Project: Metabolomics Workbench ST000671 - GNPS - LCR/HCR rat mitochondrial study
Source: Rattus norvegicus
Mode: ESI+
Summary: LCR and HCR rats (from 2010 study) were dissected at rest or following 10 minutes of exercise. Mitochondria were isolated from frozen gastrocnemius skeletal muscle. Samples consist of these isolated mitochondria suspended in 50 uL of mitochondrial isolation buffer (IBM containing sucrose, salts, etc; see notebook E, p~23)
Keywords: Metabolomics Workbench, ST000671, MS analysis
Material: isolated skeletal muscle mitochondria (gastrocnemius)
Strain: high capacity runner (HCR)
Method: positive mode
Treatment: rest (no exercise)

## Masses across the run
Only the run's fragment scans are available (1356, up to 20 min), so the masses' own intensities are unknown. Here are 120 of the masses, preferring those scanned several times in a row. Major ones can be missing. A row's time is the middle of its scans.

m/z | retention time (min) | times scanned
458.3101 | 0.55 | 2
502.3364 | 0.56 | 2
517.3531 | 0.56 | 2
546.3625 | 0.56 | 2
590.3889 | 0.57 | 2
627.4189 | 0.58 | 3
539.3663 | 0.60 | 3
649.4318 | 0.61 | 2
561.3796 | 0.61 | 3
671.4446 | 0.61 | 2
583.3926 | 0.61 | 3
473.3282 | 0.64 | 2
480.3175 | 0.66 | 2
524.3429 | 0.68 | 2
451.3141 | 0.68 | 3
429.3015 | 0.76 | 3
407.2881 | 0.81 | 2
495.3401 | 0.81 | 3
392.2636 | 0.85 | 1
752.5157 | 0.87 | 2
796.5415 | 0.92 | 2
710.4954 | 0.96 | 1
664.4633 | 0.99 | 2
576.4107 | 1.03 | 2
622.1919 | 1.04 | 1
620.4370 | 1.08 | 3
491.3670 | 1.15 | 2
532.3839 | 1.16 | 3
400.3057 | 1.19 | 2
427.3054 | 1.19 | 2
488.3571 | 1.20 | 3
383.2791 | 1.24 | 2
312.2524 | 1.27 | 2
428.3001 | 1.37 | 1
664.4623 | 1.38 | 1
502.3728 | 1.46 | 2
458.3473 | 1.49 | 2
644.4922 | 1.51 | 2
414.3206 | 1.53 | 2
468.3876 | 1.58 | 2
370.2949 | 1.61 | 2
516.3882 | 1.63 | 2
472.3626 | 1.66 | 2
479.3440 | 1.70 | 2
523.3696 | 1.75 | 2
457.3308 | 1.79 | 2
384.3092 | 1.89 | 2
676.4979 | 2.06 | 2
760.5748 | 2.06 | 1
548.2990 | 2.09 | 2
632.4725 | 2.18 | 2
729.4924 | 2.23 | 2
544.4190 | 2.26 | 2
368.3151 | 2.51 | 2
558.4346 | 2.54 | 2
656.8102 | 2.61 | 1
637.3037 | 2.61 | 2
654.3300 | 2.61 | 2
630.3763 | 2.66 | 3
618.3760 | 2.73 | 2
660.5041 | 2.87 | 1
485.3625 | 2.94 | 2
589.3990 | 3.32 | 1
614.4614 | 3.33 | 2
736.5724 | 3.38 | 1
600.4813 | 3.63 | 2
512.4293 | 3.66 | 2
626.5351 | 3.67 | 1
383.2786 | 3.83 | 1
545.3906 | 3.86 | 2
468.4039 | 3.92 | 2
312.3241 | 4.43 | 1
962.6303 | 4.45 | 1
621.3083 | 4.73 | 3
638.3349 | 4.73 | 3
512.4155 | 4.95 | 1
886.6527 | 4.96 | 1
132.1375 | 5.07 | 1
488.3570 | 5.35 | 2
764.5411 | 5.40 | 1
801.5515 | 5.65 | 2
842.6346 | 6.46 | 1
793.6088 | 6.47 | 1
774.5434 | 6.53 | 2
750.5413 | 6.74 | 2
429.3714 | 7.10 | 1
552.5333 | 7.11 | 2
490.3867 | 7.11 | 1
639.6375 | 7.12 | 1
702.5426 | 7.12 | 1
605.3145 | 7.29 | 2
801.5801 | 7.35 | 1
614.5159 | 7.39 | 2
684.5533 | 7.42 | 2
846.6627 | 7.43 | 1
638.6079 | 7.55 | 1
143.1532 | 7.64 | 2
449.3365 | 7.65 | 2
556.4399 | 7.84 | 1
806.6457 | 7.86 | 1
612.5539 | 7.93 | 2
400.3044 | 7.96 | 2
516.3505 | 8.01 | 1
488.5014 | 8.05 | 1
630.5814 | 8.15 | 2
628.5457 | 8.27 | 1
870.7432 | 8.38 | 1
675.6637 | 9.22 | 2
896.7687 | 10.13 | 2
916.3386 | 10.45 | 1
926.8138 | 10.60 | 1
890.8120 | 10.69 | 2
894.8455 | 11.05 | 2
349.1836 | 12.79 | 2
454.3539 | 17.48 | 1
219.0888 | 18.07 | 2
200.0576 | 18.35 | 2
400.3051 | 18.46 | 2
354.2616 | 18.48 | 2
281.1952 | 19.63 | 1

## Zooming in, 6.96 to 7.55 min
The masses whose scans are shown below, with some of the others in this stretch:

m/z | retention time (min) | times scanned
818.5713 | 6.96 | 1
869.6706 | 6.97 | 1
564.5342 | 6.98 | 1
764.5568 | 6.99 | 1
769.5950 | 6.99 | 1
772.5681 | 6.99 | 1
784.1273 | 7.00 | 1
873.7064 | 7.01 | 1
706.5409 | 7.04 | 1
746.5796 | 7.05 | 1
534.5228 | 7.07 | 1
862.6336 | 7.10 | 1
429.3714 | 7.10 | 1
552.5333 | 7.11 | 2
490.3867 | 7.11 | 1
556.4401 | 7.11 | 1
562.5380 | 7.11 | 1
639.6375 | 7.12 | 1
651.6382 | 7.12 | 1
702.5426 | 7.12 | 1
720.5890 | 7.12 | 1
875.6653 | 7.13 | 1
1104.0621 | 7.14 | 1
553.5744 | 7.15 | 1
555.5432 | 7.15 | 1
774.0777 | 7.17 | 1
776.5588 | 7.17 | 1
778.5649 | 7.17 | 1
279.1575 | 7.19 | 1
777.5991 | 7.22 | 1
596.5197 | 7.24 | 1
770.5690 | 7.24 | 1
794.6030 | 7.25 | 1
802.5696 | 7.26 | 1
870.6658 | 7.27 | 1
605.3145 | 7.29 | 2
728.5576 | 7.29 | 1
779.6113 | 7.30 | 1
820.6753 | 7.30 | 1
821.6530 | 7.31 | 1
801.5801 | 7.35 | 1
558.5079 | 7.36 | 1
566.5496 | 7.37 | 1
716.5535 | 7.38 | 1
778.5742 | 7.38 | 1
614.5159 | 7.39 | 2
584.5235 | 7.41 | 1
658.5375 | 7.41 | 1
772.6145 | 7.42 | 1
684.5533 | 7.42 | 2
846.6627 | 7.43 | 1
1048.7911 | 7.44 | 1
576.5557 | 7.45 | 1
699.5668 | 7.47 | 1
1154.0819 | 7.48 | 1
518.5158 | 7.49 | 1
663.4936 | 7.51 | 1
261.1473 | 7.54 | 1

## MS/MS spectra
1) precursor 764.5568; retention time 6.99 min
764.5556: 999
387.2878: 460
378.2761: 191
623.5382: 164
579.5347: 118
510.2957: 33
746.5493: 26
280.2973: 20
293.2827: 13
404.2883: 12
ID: Likely formula C44H78NO7P ([M+H]+, ion C44H79NO7P+). Confidence 0.99. Likely class: Glycerophospholipids.
Annotated peaks:
  387.2878 C25H39O3+
  510.2957 C27H45NO6P+
  579.5347 C37H71O4+
  623.5382 C42H71O3+
  746.5493 C44H77NO6P+ (H2O lost)
  764.5556 C44H79NO7P+ precursor

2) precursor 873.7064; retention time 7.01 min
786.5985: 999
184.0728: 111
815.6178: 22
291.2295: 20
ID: Likely formula C49H94NO8P ([M+NH4]+, ion C49H98N2O8P+). Confidence 0.86. Likely class: Glycerophospholipids.
Annotated peaks:
  184.0728 C5H15NO4P+
  786.5985 C44H85NO8P+ (C5H13N lost)

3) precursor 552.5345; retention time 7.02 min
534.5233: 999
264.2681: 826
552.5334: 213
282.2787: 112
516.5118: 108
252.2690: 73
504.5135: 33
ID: Level 3: Cer 18:1;O2/17:0 | C35H69NO3 | [M+H]+. Double-bond positions are not determined.
Annotated peaks:
  252.2690 C17H34N+
  264.2681 C18H34N+
  282.2787 C18H36NO+
  516.5118 C35H66NO+ (2 H2O lost)
  534.5233 C35H68NO2+ (H2O lost)
  552.5334 C35H70NO3+ precursor

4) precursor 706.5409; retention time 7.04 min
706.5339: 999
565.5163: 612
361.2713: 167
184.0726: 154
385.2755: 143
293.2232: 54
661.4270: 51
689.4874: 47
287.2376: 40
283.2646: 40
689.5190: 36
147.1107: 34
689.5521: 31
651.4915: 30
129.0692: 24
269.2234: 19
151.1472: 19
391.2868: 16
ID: Composition C38H77NO8P+; not identified further. Confidence 0.98.
Annotated peaks:
  184.0726 C5H15NO4P+
  287.2376 C20H31O+
  293.2232 C15H34O3P+
  361.2713 C23H37O3+
  565.5163 C36H69O4+
  651.4915 C35H72O8P+ (C3H5N lost)
  706.5339 C38H77NO8P+ precursor

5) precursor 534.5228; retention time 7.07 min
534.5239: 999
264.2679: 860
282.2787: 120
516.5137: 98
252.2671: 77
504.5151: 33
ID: Elutes with scan 3, and together they fit one molecule, C35H69NO3, as [M+H]+ there and [M+H-H2O]+ here. That would make the ion C35H68NO2+.
Annotated peaks:
  252.2671 C17H34N+
  264.2679 C18H34N+
  282.2787 C18H36NO+
  516.5137 C35H66NO+ (H2O lost)
  534.5239 C35H68NO2+ precursor

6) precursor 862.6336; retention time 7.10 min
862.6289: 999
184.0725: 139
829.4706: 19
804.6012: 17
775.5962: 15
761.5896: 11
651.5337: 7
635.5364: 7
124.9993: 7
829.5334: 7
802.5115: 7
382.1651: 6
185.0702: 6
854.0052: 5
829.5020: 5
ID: Fragments are those of a phosphatidylcholine. Mass fits PC 42:6, C50H88NO8P, as [M+H]+. Sum composition; the individual chains are not resolved.
Annotated peaks:
  124.9993 C2H6O4P+
  184.0725 C5H15NO4P+
  382.1651 C22H24NO5+
  775.5962 C47H84O6P+ (C3H5NO2 lost)
  804.6012 C48H85O7P+•
  862.6289 C50H89NO8P+ precursor

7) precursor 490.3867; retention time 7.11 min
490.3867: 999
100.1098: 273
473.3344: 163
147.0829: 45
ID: Ion formula probably C30H52NO4+. This scan alone may not settle the call.

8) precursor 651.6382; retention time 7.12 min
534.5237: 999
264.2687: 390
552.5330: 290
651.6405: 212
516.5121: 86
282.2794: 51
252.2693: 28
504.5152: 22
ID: Lipid Cer 41:2;O2 (C41H79NO3, [M+NH4]+); chains and positions are not fixed. Confidence 0.91.
Annotated peaks:
  264.2687 C18H34N+
  282.2794 C18H36NO+
  534.5237 C35H68NO2+
  552.5330 C35H70NO3+ (C6H13N lost)
  651.6405 C41H83N2O3+ precursor

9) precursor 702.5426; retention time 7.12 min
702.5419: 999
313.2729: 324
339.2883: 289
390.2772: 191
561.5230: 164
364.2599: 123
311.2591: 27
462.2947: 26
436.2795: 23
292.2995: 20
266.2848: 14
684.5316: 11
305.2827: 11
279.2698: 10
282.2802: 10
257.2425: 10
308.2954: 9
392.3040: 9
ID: Likely formula C39H76NO7P ([M+H]+, ion C39H77NO7P+). Confidence 0.98. Likely class: Glycerophospholipids.
Annotated peaks:
  266.2848 C18H36N+
  292.2995 C20H38N+
  311.2591 C19H35O3+
  313.2729 C19H37O3+
  339.2883 C21H39O3+
  364.2599 C18H39NO4P+
  390.2772 C20H41NO4P+
  436.2795 C21H43NO6P+
  462.2947 C23H45NO6P+
  561.5230 C37H69O3+
  702.5419 C39H77NO7P+ precursor

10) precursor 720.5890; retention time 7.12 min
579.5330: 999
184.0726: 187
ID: Probably PC O-32:0, C40H82NO7P, as [M+H]+. Confidence 0.81.
Annotated peaks:
  184.0726 C5H15NO4P+
  579.5330 C37H71O4+

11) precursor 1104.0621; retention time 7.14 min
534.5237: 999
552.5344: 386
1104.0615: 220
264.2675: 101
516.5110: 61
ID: Elutes with scan 3, and the two masses fit one molecule, C35H69NO3, as [M+H]+ there and [2M+H]+ here. That would make the ion C70H139N2O6+.

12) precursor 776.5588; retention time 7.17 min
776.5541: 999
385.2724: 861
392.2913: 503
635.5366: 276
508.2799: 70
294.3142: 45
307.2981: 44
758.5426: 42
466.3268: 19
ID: Composition C45H79NO7P+; not identified further. Confidence 1.00. Likely class: Glycerophospholipids.
Annotated peaks:
  294.3142 C20H40N+
  307.2981 C21H39O+
  392.2913 C20H43NO4P+
  508.2799 C27H43NO6P+
  758.5426 C45H77NO6P+ (H2O lost)
  776.5541 C45H79NO7P+ precursor

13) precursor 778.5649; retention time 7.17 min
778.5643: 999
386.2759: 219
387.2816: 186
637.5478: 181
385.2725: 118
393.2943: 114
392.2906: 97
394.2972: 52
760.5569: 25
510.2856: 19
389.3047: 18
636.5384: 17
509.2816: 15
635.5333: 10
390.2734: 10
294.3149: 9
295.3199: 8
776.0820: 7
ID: Ion formula probably C45H79NO7P+. The selected precursor is its M+2 isotope peak. Confidence 0.86.

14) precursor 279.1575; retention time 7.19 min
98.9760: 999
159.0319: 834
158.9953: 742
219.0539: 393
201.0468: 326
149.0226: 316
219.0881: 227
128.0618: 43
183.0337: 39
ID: Reads as calcium adduct ion (CaC10H27N2O4+). Confidence 0.73.

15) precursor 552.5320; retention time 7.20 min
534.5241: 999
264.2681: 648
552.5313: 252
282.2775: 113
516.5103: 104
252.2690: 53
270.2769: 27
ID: ceramide; Cer 18:1;O2/17:0; C35H69NO3; [M+H]+. Double-bond positions are not determined.
Annotated peaks:
  252.2690 C17H34N+
  264.2681 C18H34N+
  282.2775 C18H36NO+
  516.5103 C35H66NO+ (2 H2O lost)
  534.5241 C35H68NO2+ (H2O lost)
  552.5313 C35H70NO3+ precursor

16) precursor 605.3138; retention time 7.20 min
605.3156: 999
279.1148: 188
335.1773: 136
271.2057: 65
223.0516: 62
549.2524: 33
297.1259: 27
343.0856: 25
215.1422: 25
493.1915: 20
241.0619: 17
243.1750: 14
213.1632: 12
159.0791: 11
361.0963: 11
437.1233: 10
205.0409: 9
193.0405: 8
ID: Putatively Bis (2,4-di-tert-butylphenyl) pentaerythritol diphosphite (C33H50O6P2, [M+H]+): CC(C)(C)c1ccc(OP2OCC3(CO2)COP(Oc2ccc(C(C)(C)C)cc2C(C)(C)C)OC3)c(C(C)(C)C)c1 Isomers are not excluded.
Annotated peaks:
  159.0791 C11H11O+
  213.1632 C16H21+
  215.1422 C15H19O+
  223.0516 C11H12O3P+
  243.1750 C17H23O+
  271.2057 C19H27O+
  335.1773 C19H28O3P+
  605.3156 C33H51O6P2+ precursor

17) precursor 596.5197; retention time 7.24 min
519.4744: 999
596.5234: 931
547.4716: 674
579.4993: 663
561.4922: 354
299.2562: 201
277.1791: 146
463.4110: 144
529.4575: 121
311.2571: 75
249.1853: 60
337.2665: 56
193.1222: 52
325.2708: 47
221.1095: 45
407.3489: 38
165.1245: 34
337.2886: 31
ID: Ion formula probably C36H70NO5+. Confidence 0.62.
Annotated peaks:
  193.1222 C12H17O2+
  249.1853 C16H25O2+
  277.1791 C17H25O3+
  299.2562 C18H35O3+
  311.2571 C19H35O3+
  463.4110 C30H55O3+
  519.4744 C34H63O3+ (C2H7NO2 lost)
  529.4575 C35H61O3+
  547.4716 C35H63O4+
  579.4993 C36H67O5+ (NH3 lost)
  596.5234 C36H70NO5+ precursor

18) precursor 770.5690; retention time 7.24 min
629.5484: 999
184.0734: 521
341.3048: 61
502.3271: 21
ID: Composition C43H81NO8P+; not identified further. Confidence 1.00. Likely class: Glycerophospholipids.
Annotated peaks:
  184.0734 C5H15NO4P+
  341.3048 C21H41O3+
  629.5484 C41H73O4+

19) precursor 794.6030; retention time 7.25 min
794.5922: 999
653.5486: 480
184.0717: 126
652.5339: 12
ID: Ion formula probably C46H85NO7P+. This scan alone may not settle the call. Confidence 0.80.

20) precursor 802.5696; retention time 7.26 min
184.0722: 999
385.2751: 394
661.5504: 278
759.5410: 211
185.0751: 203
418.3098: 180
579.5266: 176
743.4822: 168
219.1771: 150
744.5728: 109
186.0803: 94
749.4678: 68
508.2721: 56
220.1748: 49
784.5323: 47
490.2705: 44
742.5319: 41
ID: Composition C47H81NO7P+; not identified further. Confidence 0.99.
Annotated peaks:
  184.0722 C5H15NO4P+
  418.3098 C29H40NO+
  490.2705 C27H41NO5P+

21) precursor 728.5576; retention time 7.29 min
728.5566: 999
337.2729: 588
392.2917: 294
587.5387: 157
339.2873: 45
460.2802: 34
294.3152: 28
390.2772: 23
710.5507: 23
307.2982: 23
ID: Tentatively the lipid PE O-36:3 (C41H78NO7P, [M+H]+). Confidence 0.52.
Annotated peaks:
  294.3152 C20H40N+
  337.2729 C21H37O3+
  339.2873 C21H39O3+
  460.2802 C23H43NO6P+
  587.5387 C39H71O3+
  728.5566 C41H79NO7P+ precursor

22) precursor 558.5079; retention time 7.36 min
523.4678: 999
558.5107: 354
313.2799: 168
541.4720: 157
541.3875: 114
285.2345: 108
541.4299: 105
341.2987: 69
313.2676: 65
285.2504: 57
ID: Composition C33H68NO5+; not identified further. This scan alone may not settle the call.

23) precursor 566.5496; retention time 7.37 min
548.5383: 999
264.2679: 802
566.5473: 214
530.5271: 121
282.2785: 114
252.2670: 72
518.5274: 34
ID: [M+H]+ of Cer 18:1;O2/18:0, C36H71NO3 (rule-based lipid annotation). Double-bond positions are not determined.
Annotated peaks:
  252.2670 C17H34N+
  264.2679 C18H34N+
  282.2785 C18H36NO+
  530.5271 C36H68NO+ (2 H2O lost)
  548.5383 C36H70NO2+ (H2O lost)
  566.5473 C36H72NO3+ precursor

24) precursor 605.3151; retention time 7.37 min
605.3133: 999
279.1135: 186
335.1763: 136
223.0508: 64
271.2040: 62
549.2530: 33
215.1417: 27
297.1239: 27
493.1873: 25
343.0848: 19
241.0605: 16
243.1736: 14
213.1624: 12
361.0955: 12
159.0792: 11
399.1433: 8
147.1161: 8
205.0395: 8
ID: Level 3: C33H50O6P2 | [M+H]+ | Bis (2,4-di-tert-butylphenyl) pentaerythritol diphosphite or isomer | CC(C)(C)c1ccc(OP2OCC3(CO2)COP(Oc2ccc(C(C)(C)C)cc2C(C)(C)C)OC3)c(C(C)(C)C)c1.
Annotated peaks:
  159.0792 C11H11O+
  213.1624 C16H21+
  215.1417 C15H19O+
  223.0508 C11H12O3P+
  243.1736 C17H23O+
  271.2040 C19H27O+
  279.1135 C15H20O3P+
  335.1763 C19H28O3P+
  605.3133 C33H51O6P2+ precursor

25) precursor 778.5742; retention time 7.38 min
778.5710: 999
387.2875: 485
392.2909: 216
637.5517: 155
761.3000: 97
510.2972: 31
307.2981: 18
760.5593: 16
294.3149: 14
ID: Tentatively the lipid PE O-40:6 (C45H80NO7P, [M+H]+). Confidence 0.54.
Annotated peaks:
  387.2875 C25H39O3+
  392.2909 C20H43NO4P+
  510.2972 C27H45NO6P+
  778.5710 C45H81NO7P+ precursor

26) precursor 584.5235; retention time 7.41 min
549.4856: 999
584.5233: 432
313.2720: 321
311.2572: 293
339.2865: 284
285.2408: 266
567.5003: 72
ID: Level 3: DG 32:1 | C35H66O5 | [M+NH4]+.
Annotated peaks:
  285.2408 C17H33O3+
  311.2572 C19H35O3+
  313.2720 C19H37O3+
  549.4856 C35H65O4+ (H2O + NH3 lost)
  584.5233 C35H70NO5+ precursor

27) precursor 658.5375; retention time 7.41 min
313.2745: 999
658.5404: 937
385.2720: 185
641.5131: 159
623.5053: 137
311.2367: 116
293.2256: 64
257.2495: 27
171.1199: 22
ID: diacylglycerol; DG 16:0_22:6; C41H68O5; [M+NH4]+. Double-bond positions are not determined.
Annotated peaks:
  293.2256 C22H29+
  311.2367 C22H31O+
  313.2745 C19H37O3+
  385.2720 C25H37O3+
  623.5053 C41H67O4+ (H2O + NH3 lost)
  641.5131 C41H69O5+ (NH3 lost)
  658.5404 C41H72NO5+ precursor

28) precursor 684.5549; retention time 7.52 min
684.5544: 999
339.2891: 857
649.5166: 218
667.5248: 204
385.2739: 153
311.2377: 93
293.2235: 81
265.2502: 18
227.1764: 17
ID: diacylglycerol; DG 18:1_22:6; C43H70O5; [M+NH4]+. Chain lengths come from the fragments; sn-positions and double-bond positions are open.
Annotated peaks:
  311.2377 C22H31O+
  339.2891 C21H39O3+
  385.2739 C25H37O3+
  649.5166 C43H69O4+ (H2O + NH3 lost)
  667.5248 C43H71O5+ (NH3 lost)
  684.5544 C43H74NO5+ precursor

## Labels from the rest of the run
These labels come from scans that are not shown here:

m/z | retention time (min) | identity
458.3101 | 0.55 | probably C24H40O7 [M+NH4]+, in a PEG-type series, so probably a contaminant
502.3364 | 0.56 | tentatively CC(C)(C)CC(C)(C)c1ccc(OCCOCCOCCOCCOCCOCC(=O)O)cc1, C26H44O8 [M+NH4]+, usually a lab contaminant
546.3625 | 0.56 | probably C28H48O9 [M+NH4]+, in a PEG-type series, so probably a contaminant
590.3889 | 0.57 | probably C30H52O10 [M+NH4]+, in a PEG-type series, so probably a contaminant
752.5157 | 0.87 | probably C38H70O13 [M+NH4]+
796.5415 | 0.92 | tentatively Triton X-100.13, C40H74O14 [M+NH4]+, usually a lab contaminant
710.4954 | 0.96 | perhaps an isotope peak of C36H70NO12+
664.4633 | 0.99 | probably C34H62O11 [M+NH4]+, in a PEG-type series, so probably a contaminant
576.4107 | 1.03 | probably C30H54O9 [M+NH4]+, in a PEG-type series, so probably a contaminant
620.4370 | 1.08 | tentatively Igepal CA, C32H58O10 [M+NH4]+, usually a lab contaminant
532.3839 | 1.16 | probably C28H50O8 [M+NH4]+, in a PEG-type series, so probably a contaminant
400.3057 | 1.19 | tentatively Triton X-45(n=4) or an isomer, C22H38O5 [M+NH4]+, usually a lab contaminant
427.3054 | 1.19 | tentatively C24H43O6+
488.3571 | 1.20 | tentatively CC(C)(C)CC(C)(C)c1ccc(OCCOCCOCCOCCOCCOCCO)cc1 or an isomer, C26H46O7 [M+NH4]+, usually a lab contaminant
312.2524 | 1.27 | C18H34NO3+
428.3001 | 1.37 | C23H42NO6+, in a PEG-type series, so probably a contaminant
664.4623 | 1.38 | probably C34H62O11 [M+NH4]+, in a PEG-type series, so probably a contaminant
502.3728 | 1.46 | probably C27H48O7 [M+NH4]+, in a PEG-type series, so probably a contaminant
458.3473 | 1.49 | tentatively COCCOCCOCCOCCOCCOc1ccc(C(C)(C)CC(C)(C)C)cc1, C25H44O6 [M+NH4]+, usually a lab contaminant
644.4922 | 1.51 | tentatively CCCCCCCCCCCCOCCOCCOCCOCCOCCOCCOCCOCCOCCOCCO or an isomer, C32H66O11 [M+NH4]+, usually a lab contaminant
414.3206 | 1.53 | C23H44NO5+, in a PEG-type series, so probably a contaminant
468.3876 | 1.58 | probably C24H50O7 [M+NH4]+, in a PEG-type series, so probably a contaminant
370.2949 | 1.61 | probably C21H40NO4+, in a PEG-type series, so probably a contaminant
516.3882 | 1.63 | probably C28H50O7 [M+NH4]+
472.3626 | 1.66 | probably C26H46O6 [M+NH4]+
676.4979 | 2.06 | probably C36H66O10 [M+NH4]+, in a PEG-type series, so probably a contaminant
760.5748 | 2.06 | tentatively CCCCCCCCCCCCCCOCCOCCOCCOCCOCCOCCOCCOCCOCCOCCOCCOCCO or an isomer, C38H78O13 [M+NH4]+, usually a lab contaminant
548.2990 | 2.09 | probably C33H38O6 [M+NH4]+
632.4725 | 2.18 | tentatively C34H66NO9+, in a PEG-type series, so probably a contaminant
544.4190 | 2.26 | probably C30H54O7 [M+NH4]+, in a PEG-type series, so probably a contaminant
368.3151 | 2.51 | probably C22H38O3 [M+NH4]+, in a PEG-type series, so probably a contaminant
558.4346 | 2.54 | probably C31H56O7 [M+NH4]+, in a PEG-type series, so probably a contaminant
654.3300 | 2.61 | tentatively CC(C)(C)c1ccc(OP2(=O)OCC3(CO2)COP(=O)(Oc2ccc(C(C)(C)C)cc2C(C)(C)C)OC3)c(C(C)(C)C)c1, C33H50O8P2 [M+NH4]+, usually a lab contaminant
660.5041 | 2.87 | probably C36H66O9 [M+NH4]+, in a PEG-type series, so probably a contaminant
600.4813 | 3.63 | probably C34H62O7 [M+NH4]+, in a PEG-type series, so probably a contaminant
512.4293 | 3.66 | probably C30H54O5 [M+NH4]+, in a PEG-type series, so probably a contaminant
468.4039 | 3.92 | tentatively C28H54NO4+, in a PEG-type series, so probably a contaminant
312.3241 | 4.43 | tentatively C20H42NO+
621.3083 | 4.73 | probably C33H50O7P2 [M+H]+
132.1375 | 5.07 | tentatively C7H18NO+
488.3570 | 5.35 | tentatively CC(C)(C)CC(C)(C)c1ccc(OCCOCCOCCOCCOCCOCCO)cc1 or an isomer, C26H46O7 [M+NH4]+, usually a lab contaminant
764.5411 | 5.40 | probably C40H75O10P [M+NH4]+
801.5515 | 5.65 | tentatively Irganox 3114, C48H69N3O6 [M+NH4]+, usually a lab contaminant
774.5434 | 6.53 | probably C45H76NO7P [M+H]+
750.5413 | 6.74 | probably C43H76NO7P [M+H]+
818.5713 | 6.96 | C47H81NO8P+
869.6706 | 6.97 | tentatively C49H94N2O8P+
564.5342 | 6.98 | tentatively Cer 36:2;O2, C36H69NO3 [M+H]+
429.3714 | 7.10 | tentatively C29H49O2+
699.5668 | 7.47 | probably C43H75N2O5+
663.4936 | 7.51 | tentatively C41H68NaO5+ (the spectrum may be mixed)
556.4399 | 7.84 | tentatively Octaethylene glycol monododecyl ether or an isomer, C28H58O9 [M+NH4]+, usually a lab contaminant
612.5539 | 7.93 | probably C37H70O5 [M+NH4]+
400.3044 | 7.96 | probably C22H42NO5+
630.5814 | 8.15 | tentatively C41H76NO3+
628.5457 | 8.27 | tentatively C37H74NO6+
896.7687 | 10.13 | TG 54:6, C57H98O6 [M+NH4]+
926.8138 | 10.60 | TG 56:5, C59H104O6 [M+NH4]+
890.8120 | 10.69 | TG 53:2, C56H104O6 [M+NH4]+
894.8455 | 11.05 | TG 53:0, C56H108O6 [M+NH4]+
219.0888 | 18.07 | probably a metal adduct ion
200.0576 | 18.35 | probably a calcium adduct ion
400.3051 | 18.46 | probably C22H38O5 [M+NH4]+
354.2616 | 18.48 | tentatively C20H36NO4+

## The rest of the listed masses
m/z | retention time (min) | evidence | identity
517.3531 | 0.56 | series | likely an ethoxylated polymer, in a series with steps of C2H4O
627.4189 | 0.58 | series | likely an ethoxylated polymer, in a series with steps of C2H4O
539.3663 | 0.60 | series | likely an ethoxylated polymer, in a series with steps of C2H4O
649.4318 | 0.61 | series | likely an ethoxylated polymer, in a series with steps of C2H4O
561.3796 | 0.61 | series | likely an ethoxylated polymer, in a series with steps of C2H4O
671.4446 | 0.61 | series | likely an ethoxylated polymer, in a series with steps of C2H4O
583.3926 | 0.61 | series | likely an ethoxylated polymer, in a series with steps of C2H4O
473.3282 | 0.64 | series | likely an ethoxylated polymer, in a series with steps of C2H4O
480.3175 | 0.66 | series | likely an ethoxylated polymer, in a series with steps of C2H4O
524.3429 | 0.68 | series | likely an ethoxylated polymer, in a series with steps of C2H4O
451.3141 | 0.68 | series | likely an ethoxylated polymer, in a series with steps of C2H4O
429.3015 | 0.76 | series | likely an ethoxylated polymer, in a series with steps of C2H4O
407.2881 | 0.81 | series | likely an ethoxylated polymer, in a series with steps of C2H4O
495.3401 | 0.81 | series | likely an ethoxylated polymer, in a series with steps of C2H4O
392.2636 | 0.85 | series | likely an ethoxylated polymer, in a series with steps of C2H4O
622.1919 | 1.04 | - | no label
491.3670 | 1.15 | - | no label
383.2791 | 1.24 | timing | probably [M+H]+ of the molecule that gives 400.3057 (tentatively Triton X-45(n=4) or an isomer), usually a lab contaminant
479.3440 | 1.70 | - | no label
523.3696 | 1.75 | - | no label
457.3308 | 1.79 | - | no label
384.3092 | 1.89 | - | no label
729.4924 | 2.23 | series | likely an ethoxylated polymer, in a series with steps of C2H4O
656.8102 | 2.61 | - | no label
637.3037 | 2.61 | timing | probably [M+H]+ of the molecule that gives 654.3300 (C33H50O8P2), usually a lab contaminant
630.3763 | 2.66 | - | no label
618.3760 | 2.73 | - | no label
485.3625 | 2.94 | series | likely an ethoxylated polymer, in a series with steps of C2H4O
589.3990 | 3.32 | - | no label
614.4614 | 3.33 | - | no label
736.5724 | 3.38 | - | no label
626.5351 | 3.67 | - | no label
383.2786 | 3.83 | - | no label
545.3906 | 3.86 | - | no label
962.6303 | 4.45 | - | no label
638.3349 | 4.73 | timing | probably [M+NH4]+ of the molecule that gives 621.3083 (C33H50O7P2)
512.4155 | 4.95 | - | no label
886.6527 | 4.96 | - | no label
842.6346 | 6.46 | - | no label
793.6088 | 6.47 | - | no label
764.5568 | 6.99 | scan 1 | probably C44H78NO7P [M+H]+
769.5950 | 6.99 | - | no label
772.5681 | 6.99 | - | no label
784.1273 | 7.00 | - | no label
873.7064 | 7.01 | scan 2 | probably C49H94NO8P [M+NH4]+
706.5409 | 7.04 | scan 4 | C38H77NO8P+
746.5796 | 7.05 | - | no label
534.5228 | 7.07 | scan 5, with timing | probably [M+H-H2O]+ of the molecule that gives 552.5333 (Cer 18:1;O2/17:0)
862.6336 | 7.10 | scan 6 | PC 42:6, C50H88NO8P [M+H]+
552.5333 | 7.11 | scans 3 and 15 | Cer 18:1;O2/17:0, C35H69NO3 [M+H]+
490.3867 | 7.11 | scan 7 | tentatively C30H52NO4+
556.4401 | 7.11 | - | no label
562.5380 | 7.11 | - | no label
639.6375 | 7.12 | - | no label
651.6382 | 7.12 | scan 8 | Cer 41:2;O2, C41H79NO3 [M+NH4]+
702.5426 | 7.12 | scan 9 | probably C39H76NO7P [M+H]+
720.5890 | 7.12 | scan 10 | likely PC O-32:0, C40H82NO7P [M+H]+
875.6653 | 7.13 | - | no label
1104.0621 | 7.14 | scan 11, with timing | probably [2M+H]+ of the molecule that gives 552.5333 (Cer 18:1;O2/17:0)
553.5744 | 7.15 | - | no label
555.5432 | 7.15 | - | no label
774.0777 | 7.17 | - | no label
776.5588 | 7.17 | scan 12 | C45H79NO7P+
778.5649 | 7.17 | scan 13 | perhaps an isotope peak of C45H79NO7P+
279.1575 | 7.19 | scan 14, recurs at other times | probably a calcium adduct ion (perhaps background, or a peak's tail)
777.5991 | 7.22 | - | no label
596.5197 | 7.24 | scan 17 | tentatively C36H70NO5+
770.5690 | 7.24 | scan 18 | C43H81NO8P+
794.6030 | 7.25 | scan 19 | tentatively C46H85NO7P+
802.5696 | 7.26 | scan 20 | C47H81NO7P+
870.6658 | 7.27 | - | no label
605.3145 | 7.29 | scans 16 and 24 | putatively Bis (2,4-di-tert-butylphenyl) pentaerythritol diphosphite, C33H50O6P2 [M+H]+, usually a lab contaminant
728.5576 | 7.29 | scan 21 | tentatively PE O-36:3, C41H78NO7P [M+H]+
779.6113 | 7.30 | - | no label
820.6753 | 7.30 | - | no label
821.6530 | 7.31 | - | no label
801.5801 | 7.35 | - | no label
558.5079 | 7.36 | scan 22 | probably C33H68NO5+
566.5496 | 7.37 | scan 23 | Cer 18:1;O2/18:0, C36H71NO3 [M+H]+
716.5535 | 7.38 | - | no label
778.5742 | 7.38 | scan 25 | tentatively PE O-40:6, C45H80NO7P [M+H]+
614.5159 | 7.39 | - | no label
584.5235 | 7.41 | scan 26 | DG 32:1, C35H66O5 [M+NH4]+
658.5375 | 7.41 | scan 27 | DG 16:0_22:6, C41H68O5 [M+NH4]+
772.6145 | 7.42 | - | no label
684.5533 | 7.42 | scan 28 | DG 18:1_22:6, C43H70O5 [M+NH4]+
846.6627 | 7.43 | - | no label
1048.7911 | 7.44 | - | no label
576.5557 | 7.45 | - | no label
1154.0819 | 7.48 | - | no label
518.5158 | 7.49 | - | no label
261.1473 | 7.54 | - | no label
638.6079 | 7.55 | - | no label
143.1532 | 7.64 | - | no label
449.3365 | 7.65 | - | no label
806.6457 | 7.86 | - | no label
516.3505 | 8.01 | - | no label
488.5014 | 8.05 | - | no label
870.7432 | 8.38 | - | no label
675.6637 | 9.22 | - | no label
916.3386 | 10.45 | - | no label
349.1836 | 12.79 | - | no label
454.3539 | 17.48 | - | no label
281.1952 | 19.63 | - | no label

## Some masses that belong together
- At 1.19 min, 2 masses probably come from one molecule, tentatively Triton X-45(n=4) or an isomer (C22H38O5), usually a lab contaminant: 400.3057 [M+NH4]+ and 383.2791 [M+H]+.
- At 2.61 min, 2 masses probably come from one molecule, tentatively CC(C)(C)c1ccc(OP2(=O)OCC3(CO2)COP(=O)(Oc2ccc(C(C)(C)C)cc2C(C)(C)C)OC3)c(C(C)(C)C)c1 (C33H50O8P2), usually a lab contaminant: 654.3300 [M+NH4]+ and 637.3037 [M+H]+.
- At 4.73 min, 2 masses probably come from one molecule, C33H50O7P2: 621.3083 [M+H]+ and 638.3349 [M+NH4]+.
- At 7.11 min, 3 masses probably come from one molecule, Cer 18:1;O2/17:0 (C35H69NO3): 552.5333 [M+H]+, 534.5228 [M+H-H2O]+ and 1104.0621 [2M+H]+.